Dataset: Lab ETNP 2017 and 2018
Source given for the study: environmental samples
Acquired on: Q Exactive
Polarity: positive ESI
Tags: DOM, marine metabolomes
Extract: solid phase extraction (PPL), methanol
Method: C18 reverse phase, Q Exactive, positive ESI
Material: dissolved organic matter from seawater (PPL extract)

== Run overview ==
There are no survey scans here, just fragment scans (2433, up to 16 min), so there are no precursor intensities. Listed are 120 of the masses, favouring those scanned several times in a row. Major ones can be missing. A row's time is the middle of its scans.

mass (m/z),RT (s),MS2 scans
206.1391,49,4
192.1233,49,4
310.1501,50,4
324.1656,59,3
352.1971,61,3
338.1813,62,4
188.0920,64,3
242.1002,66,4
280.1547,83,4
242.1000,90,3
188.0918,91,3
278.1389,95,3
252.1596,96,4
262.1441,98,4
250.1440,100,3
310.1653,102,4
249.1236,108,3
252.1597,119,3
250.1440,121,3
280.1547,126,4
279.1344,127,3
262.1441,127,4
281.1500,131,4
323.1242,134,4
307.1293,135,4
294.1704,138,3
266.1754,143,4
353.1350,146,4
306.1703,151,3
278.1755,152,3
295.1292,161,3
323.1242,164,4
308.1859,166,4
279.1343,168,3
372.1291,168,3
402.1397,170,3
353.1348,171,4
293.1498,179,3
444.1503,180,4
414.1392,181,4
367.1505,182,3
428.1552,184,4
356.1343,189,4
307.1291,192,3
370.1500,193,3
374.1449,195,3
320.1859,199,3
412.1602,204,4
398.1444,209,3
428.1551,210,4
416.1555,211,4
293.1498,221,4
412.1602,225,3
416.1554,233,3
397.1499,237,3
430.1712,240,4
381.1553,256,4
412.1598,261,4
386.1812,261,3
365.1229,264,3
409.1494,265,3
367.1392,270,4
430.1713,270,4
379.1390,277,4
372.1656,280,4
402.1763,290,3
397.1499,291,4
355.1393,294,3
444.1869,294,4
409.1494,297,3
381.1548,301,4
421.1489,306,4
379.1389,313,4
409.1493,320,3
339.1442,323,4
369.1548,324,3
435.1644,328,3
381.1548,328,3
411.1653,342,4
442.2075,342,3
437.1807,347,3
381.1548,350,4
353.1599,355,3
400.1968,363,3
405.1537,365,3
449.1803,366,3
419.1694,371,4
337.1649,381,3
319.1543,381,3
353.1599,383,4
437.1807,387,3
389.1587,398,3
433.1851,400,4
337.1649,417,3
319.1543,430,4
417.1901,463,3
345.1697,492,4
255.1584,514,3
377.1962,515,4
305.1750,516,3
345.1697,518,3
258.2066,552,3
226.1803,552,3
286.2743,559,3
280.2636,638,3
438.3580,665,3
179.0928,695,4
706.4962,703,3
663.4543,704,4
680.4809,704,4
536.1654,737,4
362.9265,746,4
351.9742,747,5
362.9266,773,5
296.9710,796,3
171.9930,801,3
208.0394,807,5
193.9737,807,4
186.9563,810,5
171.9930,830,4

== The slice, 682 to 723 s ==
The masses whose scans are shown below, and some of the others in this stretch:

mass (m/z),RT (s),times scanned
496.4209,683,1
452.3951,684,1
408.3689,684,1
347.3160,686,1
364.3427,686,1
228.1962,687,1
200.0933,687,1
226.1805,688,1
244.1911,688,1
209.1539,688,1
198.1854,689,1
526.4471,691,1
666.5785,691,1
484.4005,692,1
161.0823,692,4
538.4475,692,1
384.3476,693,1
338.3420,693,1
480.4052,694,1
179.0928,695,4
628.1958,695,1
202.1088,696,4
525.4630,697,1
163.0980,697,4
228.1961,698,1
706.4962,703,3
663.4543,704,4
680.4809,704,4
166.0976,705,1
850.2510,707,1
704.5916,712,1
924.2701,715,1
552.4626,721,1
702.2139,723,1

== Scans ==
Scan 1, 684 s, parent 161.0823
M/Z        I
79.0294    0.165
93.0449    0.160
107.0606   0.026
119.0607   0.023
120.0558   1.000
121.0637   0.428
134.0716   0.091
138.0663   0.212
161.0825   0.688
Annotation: Ion formula C8H9N4+; adduct and structure open. Confidence 1.00.
Peak assignments: 79.0294 C4H3N2+ (C4H6N2 lost); 93.0449 C5H5N2+ (C3H4N2 lost); 120.0558 C6H6N3+ (C2H3N lost); 121.0637 C6H7N3+•; 134.0716 C7H8N3+ (HCN lost); 161.0825 precursor

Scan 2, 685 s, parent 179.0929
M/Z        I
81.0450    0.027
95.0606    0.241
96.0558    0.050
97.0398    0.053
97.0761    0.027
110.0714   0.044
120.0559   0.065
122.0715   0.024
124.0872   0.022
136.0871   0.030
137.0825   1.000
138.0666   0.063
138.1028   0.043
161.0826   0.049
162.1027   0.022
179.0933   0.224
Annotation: Ion formula C8H11N4O+; adduct and structure open. Confidence 1.00.
Peak assignments: 95.0606 C5H7N2+ (C3H4N2O lost); 96.0558 C4H6N3+ (C4H5NO lost); 97.0398 C4H5N2O+ (C4H6N2 lost); 110.0714 C5H8N3+ (C3H3NO lost); 120.0559 C6H6N3+ (C2H5NO lost); 137.0825 C6H9N4+ (C2H2O lost); 138.0666 C6H8N3O+ (C2H3N lost); 161.0826 C8H9N4+ (H2O lost); 179.0933 precursor

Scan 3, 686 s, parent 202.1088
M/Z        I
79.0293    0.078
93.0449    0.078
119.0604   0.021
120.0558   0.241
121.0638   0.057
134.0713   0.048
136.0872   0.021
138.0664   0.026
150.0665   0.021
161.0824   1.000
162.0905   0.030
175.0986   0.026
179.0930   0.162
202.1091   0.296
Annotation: Ion formula C10H12N5+; adduct and structure open. Confidence 0.99.
Peak assignments: 79.0293 C4H3N2+; 93.0449 C5H5N2+; 120.0558 C6H6N3+ (C4H6N2 lost); 134.0713 C7H8N3+ (C3H4N2 lost); 161.0824 C8H9N4+ (C2H3N lost); 202.1091 precursor

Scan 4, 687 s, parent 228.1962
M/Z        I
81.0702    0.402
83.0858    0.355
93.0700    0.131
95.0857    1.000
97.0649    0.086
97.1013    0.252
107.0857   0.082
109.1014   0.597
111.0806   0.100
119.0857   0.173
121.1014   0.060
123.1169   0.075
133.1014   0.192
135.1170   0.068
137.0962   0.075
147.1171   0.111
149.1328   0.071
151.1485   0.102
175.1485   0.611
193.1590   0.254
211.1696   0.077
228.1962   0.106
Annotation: Ion formula C13H26NO2+; adduct and structure open. Confidence 1.00.
Peak assignments: 81.0702 C6H9+; 83.0858 C6H11+; 93.0700 C7H9+; 95.0857 C7H11+; 97.0649 C6H9O+; 97.1013 C7H13+; 107.0857 C8H11+; 109.1014 C8H13+; 111.0806 C7H11O+; 119.0857 C9H11+; 121.1014 C9H13+; 123.1169 C9H15+; 133.1014 C10H13+; 135.1170 C10H15+; 147.1171 C11H15+; 149.1328 C11H17+; 151.1485 C11H19+ (C2H7NO2 lost); 175.1485 C13H19+ (2 H2O + NH3 lost); 193.1590 C13H21O+ (H2O + NH3 lost); 211.1696 C13H23O2+ (NH3 lost); 228.1962 precursor

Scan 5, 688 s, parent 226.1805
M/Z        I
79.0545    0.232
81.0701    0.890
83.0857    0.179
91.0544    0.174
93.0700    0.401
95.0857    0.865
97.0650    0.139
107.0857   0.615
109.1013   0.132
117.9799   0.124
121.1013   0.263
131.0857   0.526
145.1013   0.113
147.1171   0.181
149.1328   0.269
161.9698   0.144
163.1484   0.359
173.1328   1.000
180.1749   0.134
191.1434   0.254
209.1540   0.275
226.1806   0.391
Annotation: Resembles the [M+H-H2O]+ spectrum of Brassylic acid (O=C(O)CCCCCCCCCCCC(=O)O, m/z 227.1642); the precursor differs by +HN -O. 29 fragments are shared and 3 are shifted. Ion formula C13H24NO2+. Probably O replaced by NH (such as acid to amide); the site is not known. The scaffold is a hypothesis.
Peak assignments: 79.0545 C6H7+; 81.0701 C6H9+; 83.0857 C6H11+; 91.0544 C7H7+; 93.0700 C7H9+; 95.0857 C7H11+; 97.0650 C6H9O+; 107.0857 C8H11+; 109.1013 C8H13+; 121.1013 C9H13+; 131.0857 C10H11+; 145.1013 C11H13+; 147.1171 C11H15+; 149.1328 C11H17+ (C2H7NO2 lost); 163.1484 C12H19+ (CH5NO2 lost); 173.1328 C13H17+ (2 H2O + NH3 lost); 180.1749 C12H22N+ (CH2O2 lost); 191.1434 C13H19O+ (H2O + NH3 lost); 209.1540 C13H21O2+ (NH3 lost); 226.1806 precursor

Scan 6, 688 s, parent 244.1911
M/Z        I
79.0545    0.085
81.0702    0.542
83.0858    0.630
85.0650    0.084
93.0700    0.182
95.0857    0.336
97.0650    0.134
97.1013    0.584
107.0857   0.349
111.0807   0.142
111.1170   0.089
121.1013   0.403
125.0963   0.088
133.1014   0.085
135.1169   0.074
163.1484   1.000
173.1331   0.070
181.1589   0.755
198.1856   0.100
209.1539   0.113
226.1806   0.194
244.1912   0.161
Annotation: Ion formula C13H26NO3+; adduct and structure open. Confidence 1.00.
Peak assignments: 79.0545 C6H7+; 81.0702 C6H9+; 83.0858 C6H11+; 85.0650 C5H9O+; 93.0700 C7H9+; 95.0857 C7H11+; 97.0650 C6H9O+; 97.1013 C7H13+; 107.0857 C8H11+; 111.0807 C7H11O+; 111.1170 C8H15+; 121.1013 C9H13+; 125.0963 C8H13O+; 133.1014 C10H13+; 135.1169 C10H15+; 163.1484 C12H19+; 173.1331 C13H17+; 181.1589 C12H21O+ (CH5NO2 lost); 198.1856 C12H24NO+ (CH2O2 lost); 209.1539 C13H21O2+ (H2O + NH3 lost); 226.1806 C13H24NO2+ (H2O lost); 244.1912 precursor

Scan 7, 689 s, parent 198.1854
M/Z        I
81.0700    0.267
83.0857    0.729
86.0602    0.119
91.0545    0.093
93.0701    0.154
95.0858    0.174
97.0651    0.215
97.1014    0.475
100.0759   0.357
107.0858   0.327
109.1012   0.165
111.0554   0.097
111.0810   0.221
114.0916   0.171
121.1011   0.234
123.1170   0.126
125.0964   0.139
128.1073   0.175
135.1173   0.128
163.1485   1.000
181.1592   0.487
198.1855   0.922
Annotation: Ion formula C12H24NO+; adduct and structure open. Confidence 1.00.
Peak assignments: 81.0700 C6H9+; 83.0857 C6H11+; 86.0602 C4H8NO+; 91.0545 C7H7+; 93.0701 C7H9+; 95.0858 C7H11+; 97.0651 C6H9O+; 97.1014 C7H13+; 100.0759 C5H10NO+ (C7H14 lost); 107.0858 C8H11+; 109.1012 C8H13+ (C4H11NO lost); 111.0810 C7H11O+ (C5H13N lost); 114.0916 C6H12NO+ (C6H12 lost); 121.1011 C9H13+; 123.1170 C9H15+ (C3H9NO lost); 125.0964 C8H13O+ (C4H11N lost); 128.1073 C7H14NO+ (C5H10 lost); 135.1173 C10H15+; 163.1485 C12H19+ (H2O + NH3 lost); 181.1592 C12H21O+ (NH3 lost); 198.1855 precursor

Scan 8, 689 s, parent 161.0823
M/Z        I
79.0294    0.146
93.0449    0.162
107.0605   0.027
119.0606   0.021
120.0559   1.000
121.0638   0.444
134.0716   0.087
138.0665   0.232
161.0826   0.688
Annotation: Ion formula C8H9N4+; adduct and structure open. Confidence 1.00.
Peak assignments: 79.0294 C4H3N2+ (C4H6N2 lost); 93.0449 C5H5N2+ (C3H4N2 lost); 120.0559 C6H6N3+ (C2H3N lost); 121.0638 C6H7N3+•; 134.0716 C7H8N3+ (HCN lost); 161.0826 precursor

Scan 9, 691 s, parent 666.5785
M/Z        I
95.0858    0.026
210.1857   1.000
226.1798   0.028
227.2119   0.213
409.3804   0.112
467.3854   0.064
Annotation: Tentative composition C39H76N3O5+. Another ion of the same compound would help confirm this. Confidence 0.61.
Peak assignments: 210.1857 C13H24NO+; 227.2119 C13H27N2O+; 409.3804 C25H49N2O2+; 467.3854 C27H51N2O4+

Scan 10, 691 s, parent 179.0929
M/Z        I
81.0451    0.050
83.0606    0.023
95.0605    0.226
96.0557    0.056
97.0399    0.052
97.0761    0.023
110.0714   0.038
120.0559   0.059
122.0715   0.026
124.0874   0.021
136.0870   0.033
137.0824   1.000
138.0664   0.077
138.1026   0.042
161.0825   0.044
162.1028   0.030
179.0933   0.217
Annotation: Ion formula C8H11N4O+; adduct and structure open. Confidence 0.96.
Peak assignments: 81.0451 C4H5N2+ (C4H6N2O lost); 95.0605 C5H7N2+ (C3H4N2O lost); 96.0557 C4H6N3+ (C4H5NO lost); 97.0399 C4H5N2O+ (C4H6N2 lost); 120.0559 C6H6N3+ (C2H5NO lost); 137.0824 C6H9N4+ (C2H2O lost); 138.0664 C6H8N3O+ (C2H3N lost); 161.0825 C8H9N4+ (H2O lost); 179.0933 precursor

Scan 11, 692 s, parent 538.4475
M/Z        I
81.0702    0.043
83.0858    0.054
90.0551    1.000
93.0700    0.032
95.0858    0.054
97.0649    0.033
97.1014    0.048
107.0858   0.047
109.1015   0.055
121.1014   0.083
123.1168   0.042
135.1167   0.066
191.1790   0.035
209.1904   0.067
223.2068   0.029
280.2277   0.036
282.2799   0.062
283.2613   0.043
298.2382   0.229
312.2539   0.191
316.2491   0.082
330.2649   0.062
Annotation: Ion formula C32H60NO5+; adduct and structure open. Confidence 0.98. Likely class: Carboxylic acids and derivatives.
Peak assignments: 81.0702 C6H9+; 83.0858 C6H11+; 90.0551 C3H8NO2+; 95.0858 C7H11+; 97.1014 C7H13+; 107.0858 C8H11+; 109.1015 C8H13+; 121.1014 C9H13+; 123.1168 C9H15+; 135.1167 C10H15+; 209.1904 C14H25O+; 282.2799 C18H36NO+; 298.2382 C17H32NO3+; 312.2539 C18H34NO3+; 316.2491 C17H34NO4+; 330.2649 C18H36NO4+

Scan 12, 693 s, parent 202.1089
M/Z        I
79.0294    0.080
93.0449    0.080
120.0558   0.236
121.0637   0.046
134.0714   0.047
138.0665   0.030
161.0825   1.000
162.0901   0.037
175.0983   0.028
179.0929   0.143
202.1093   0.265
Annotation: Ion formula C10H12N5+; adduct and structure open. Confidence 0.99.
Peak assignments: 79.0294 C4H3N2+; 93.0449 C5H5N2+; 120.0558 C6H6N3+ (C4H6N2 lost); 134.0714 C7H8N3+ (C3H4N2 lost); 161.0825 C8H9N4+ (C2H3N lost); 202.1093 precursor

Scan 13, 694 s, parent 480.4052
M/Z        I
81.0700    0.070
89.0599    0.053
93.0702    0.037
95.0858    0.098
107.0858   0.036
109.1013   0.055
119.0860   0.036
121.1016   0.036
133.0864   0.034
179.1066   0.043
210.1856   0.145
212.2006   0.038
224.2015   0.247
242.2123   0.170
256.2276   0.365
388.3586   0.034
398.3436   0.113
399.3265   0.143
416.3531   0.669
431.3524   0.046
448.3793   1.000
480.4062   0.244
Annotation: Ion formula C29H54NO4+; adduct and structure open. Confidence 0.97.
Peak assignments: 81.0700 C6H9+; 95.0858 C7H11+; 109.1013 C8H13+; 179.1066 C11H15O2+; 210.1856 C13H24NO+; 224.2015 C14H26NO+; 242.2123 C14H28NO2+; 256.2276 C15H30NO2+; 398.3436 C27H44NO+; 399.3265 C27H43O2+; 416.3531 C27H46NO2+; 431.3524 C28H47O3+; 448.3793 C28H50NO3+ (CH4O lost); 480.4062 precursor

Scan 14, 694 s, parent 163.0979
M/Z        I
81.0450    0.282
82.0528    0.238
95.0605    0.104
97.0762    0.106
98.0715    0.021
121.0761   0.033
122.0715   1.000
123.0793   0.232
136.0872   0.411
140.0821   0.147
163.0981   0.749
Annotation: Ion formula C8H11N4+; adduct and structure open. Confidence 1.00.
Peak assignments: 81.0450 C4H5N2+ (C4H6N2 lost); 95.0605 C5H7N2+ (C3H4N2 lost); 97.0762 C5H9N2+ (C3H2N2 lost); 122.0715 C6H8N3+ (C2H3N lost); 123.0793 C6H9N3+•; 136.0872 C7H10N3+ (HCN lost); 163.0981 precursor

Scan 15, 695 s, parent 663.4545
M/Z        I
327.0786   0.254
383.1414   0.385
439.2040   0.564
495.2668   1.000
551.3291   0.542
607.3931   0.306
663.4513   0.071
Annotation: Tris(2,4-di-tert-butylphenyl)phosphate, C42H63O4P, [M+H]+, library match (level 2). SMILES CC(C)(C)c1ccc(OP(=O)(Oc2ccc(C(C)(C)C)cc2C(C)(C)C)Oc2ccc(C(C)(C)C)cc2C(C)(C)C)c(C(C)(C)C)c1.
Peak assignments: 383.1414 C22H24O4P+; 439.2040 C26H32O4P+; 495.2668 C30H40O4P+; 551.3291 C34H48O4P+; 607.3931 C38H56O4P+ (C4H8 lost); 663.4513 precursor

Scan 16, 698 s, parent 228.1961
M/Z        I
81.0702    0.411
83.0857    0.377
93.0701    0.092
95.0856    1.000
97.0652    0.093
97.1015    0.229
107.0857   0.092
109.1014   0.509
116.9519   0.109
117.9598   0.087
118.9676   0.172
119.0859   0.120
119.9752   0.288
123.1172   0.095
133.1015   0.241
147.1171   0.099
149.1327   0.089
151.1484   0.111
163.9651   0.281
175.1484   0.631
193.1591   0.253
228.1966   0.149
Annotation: Ion formula C13H26NO2+; adduct and structure open. Confidence 1.00.
Peak assignments: 81.0702 C6H9+; 83.0857 C6H11+; 93.0701 C7H9+; 95.0856 C7H11+; 97.0652 C6H9O+; 97.1015 C7H13+; 107.0857 C8H11+; 109.1014 C8H13+; 119.0859 C9H11+; 123.1172 C9H15+; 133.1015 C10H13+; 147.1171 C11H15+; 149.1327 C11H17+; 151.1484 C11H19+ (C2H7NO2 lost); 175.1484 C13H19+ (2 H2O + NH3 lost); 193.1591 C13H21O+ (H2O + NH3 lost); 228.1966 precursor

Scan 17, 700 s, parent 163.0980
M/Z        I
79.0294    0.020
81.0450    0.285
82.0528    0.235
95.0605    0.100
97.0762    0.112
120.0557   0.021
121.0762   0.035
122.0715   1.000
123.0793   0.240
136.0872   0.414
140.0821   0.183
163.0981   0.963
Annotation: Ion formula C8H11N4+; adduct and structure open. Confidence 1.00.
Peak assignments: 81.0450 C4H5N2+ (C4H6N2 lost); 95.0605 C5H7N2+ (C3H4N2 lost); 97.0762 C5H9N2+ (C3H2N2 lost); 122.0715 C6H8N3+ (C2H3N lost); 123.0793 C6H9N3+•; 136.0872 C7H10N3+ (HCN lost); 163.0981 precursor

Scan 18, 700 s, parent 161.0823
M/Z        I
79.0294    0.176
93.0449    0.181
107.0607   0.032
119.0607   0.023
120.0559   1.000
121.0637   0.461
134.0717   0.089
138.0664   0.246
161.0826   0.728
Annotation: Ion formula C8H9N4+; adduct and structure open. Confidence 1.00.
Peak assignments: 79.0294 C4H3N2+ (C4H6N2 lost); 93.0449 C5H5N2+ (C3H4N2 lost); 120.0559 C6H6N3+ (C2H3N lost); 121.0637 C6H7N3+•; 134.0717 C7H8N3+ (HCN lost); 161.0826 precursor

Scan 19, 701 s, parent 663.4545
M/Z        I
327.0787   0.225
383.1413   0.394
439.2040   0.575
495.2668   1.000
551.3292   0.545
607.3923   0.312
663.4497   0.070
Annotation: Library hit: Tris(2,4-di-tert-butylphenyl)phosphate; C42H63O4P; [M+H]+; CC(C)(C)c1ccc(OP(=O)(Oc2ccc(C(C)(C)C)cc2C(C)(C)C)Oc2ccc(C(C)(C)C)cc2C(C)(C)C)c(C(C)(C)C)c1.
Peak assignments: 383.1413 C22H24O4P+; 439.2040 C26H32O4P+; 495.2668 C30H40O4P+; 551.3292 C34H48O4P+; 607.3923 C38H56O4P+ (C4H8 lost); 663.4497 precursor

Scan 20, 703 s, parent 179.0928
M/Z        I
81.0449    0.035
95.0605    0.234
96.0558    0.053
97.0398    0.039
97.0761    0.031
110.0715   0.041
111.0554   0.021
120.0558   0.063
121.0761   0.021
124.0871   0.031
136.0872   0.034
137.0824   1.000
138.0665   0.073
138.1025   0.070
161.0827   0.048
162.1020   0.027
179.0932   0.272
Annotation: Ion formula C8H11N4O+; adduct and structure open. Confidence 0.96.
Peak assignments: 95.0605 C5H7N2+ (C3H4N2O lost); 96.0558 C4H6N3+ (C4H5NO lost); 110.0715 C5H8N3+ (C3H3NO lost); 120.0558 C6H6N3+ (C2H5NO lost); 137.0824 C6H9N4+ (C2H2O lost); 138.0665 C6H8N3O+ (C2H3N lost); 161.0827 C8H9N4+ (H2O lost); 179.0932 precursor

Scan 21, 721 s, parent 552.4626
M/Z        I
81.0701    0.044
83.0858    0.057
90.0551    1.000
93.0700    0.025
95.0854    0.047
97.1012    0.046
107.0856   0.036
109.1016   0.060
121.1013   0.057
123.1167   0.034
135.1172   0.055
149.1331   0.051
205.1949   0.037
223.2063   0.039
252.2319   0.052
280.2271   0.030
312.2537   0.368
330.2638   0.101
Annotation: Ion formula C33H62NO5+; adduct and structure open. Confidence 0.99. Likely class: Carboxylic acids and derivatives.
Peak assignments: 81.0701 C6H9+; 83.0858 C6H11+; 90.0551 C3H8NO2+; 95.0854 C7H11+; 97.1012 C7H13+; 109.1016 C8H13+; 121.1013 C9H13+; 135.1172 C10H15+; 149.1331 C11H17+; 252.2319 C16H30NO+; 312.2537 C18H34NO3+; 330.2638 C18H36NO4+

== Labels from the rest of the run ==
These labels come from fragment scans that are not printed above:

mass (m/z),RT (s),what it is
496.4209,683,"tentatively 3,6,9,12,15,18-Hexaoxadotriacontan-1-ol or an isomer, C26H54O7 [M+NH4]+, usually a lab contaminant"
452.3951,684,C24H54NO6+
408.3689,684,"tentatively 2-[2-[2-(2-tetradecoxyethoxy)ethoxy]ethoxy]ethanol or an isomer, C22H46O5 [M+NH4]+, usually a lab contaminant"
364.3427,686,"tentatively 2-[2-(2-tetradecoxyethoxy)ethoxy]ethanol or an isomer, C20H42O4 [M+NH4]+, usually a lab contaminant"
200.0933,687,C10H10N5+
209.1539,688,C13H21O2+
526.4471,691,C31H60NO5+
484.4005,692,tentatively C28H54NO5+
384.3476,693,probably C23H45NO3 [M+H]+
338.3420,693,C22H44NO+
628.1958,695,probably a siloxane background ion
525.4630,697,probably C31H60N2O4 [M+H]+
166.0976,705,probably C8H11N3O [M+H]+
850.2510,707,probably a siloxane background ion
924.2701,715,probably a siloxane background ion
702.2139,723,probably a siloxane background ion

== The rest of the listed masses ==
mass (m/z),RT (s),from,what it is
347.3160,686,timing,"probably [M+H]+ of the molecule that gives 364.3427 (tentatively 2-[2-(2-tetradecoxyethoxy)ethoxy]ethanol or an isomer), usually a lab contaminant"
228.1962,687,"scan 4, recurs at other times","C13H26NO2+ (perhaps background, or a peak's tail)"
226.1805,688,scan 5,C13H24NO2+
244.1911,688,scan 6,C13H26NO3+
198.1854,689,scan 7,C12H24NO+
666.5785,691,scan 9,tentatively C39H76N3O5+
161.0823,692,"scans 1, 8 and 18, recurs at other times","C8H9N4+ (perhaps background, or a peak's tail)"
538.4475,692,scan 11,C32H60NO5+
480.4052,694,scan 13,C29H54NO4+
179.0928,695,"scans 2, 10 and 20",C8H11N4O+
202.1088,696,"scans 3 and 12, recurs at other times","C10H12N5+ (perhaps background, or a peak's tail)"
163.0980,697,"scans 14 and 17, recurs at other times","C8H11N4+ (perhaps background, or a peak's tail)"
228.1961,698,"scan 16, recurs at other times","C13H26NO2+ (perhaps background, or a peak's tail)"
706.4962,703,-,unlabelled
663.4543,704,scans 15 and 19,"putatively Tris(2,4-di-tert-butylphenyl)phosphate, C42H63O4P [M+H]+, usually a lab contaminant"
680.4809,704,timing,"probably [M+NH4]+ of the molecule that gives 663.4543 (putatively Tris(2,4-di-tert-butylphenyl)phosphate), usually a lab contaminant"
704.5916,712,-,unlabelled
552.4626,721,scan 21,C33H62NO5+

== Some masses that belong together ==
- At 686 s, 2 masses probably come from one molecule, tentatively 2-[2-(2-tetradecoxyethoxy)ethoxy]ethanol or an isomer (C20H42O4), usually a lab contaminant: 364.3427 [M+NH4]+ and 347.3160 [M+H]+.
- At 704 s, 2 masses probably come from one molecule, putatively Tris(2,4-di-tert-butylphenyl)phosphate (C42H63O4P), usually a lab contaminant: 663.4543 [M+H]+ and 680.4809 [M+NH4]+.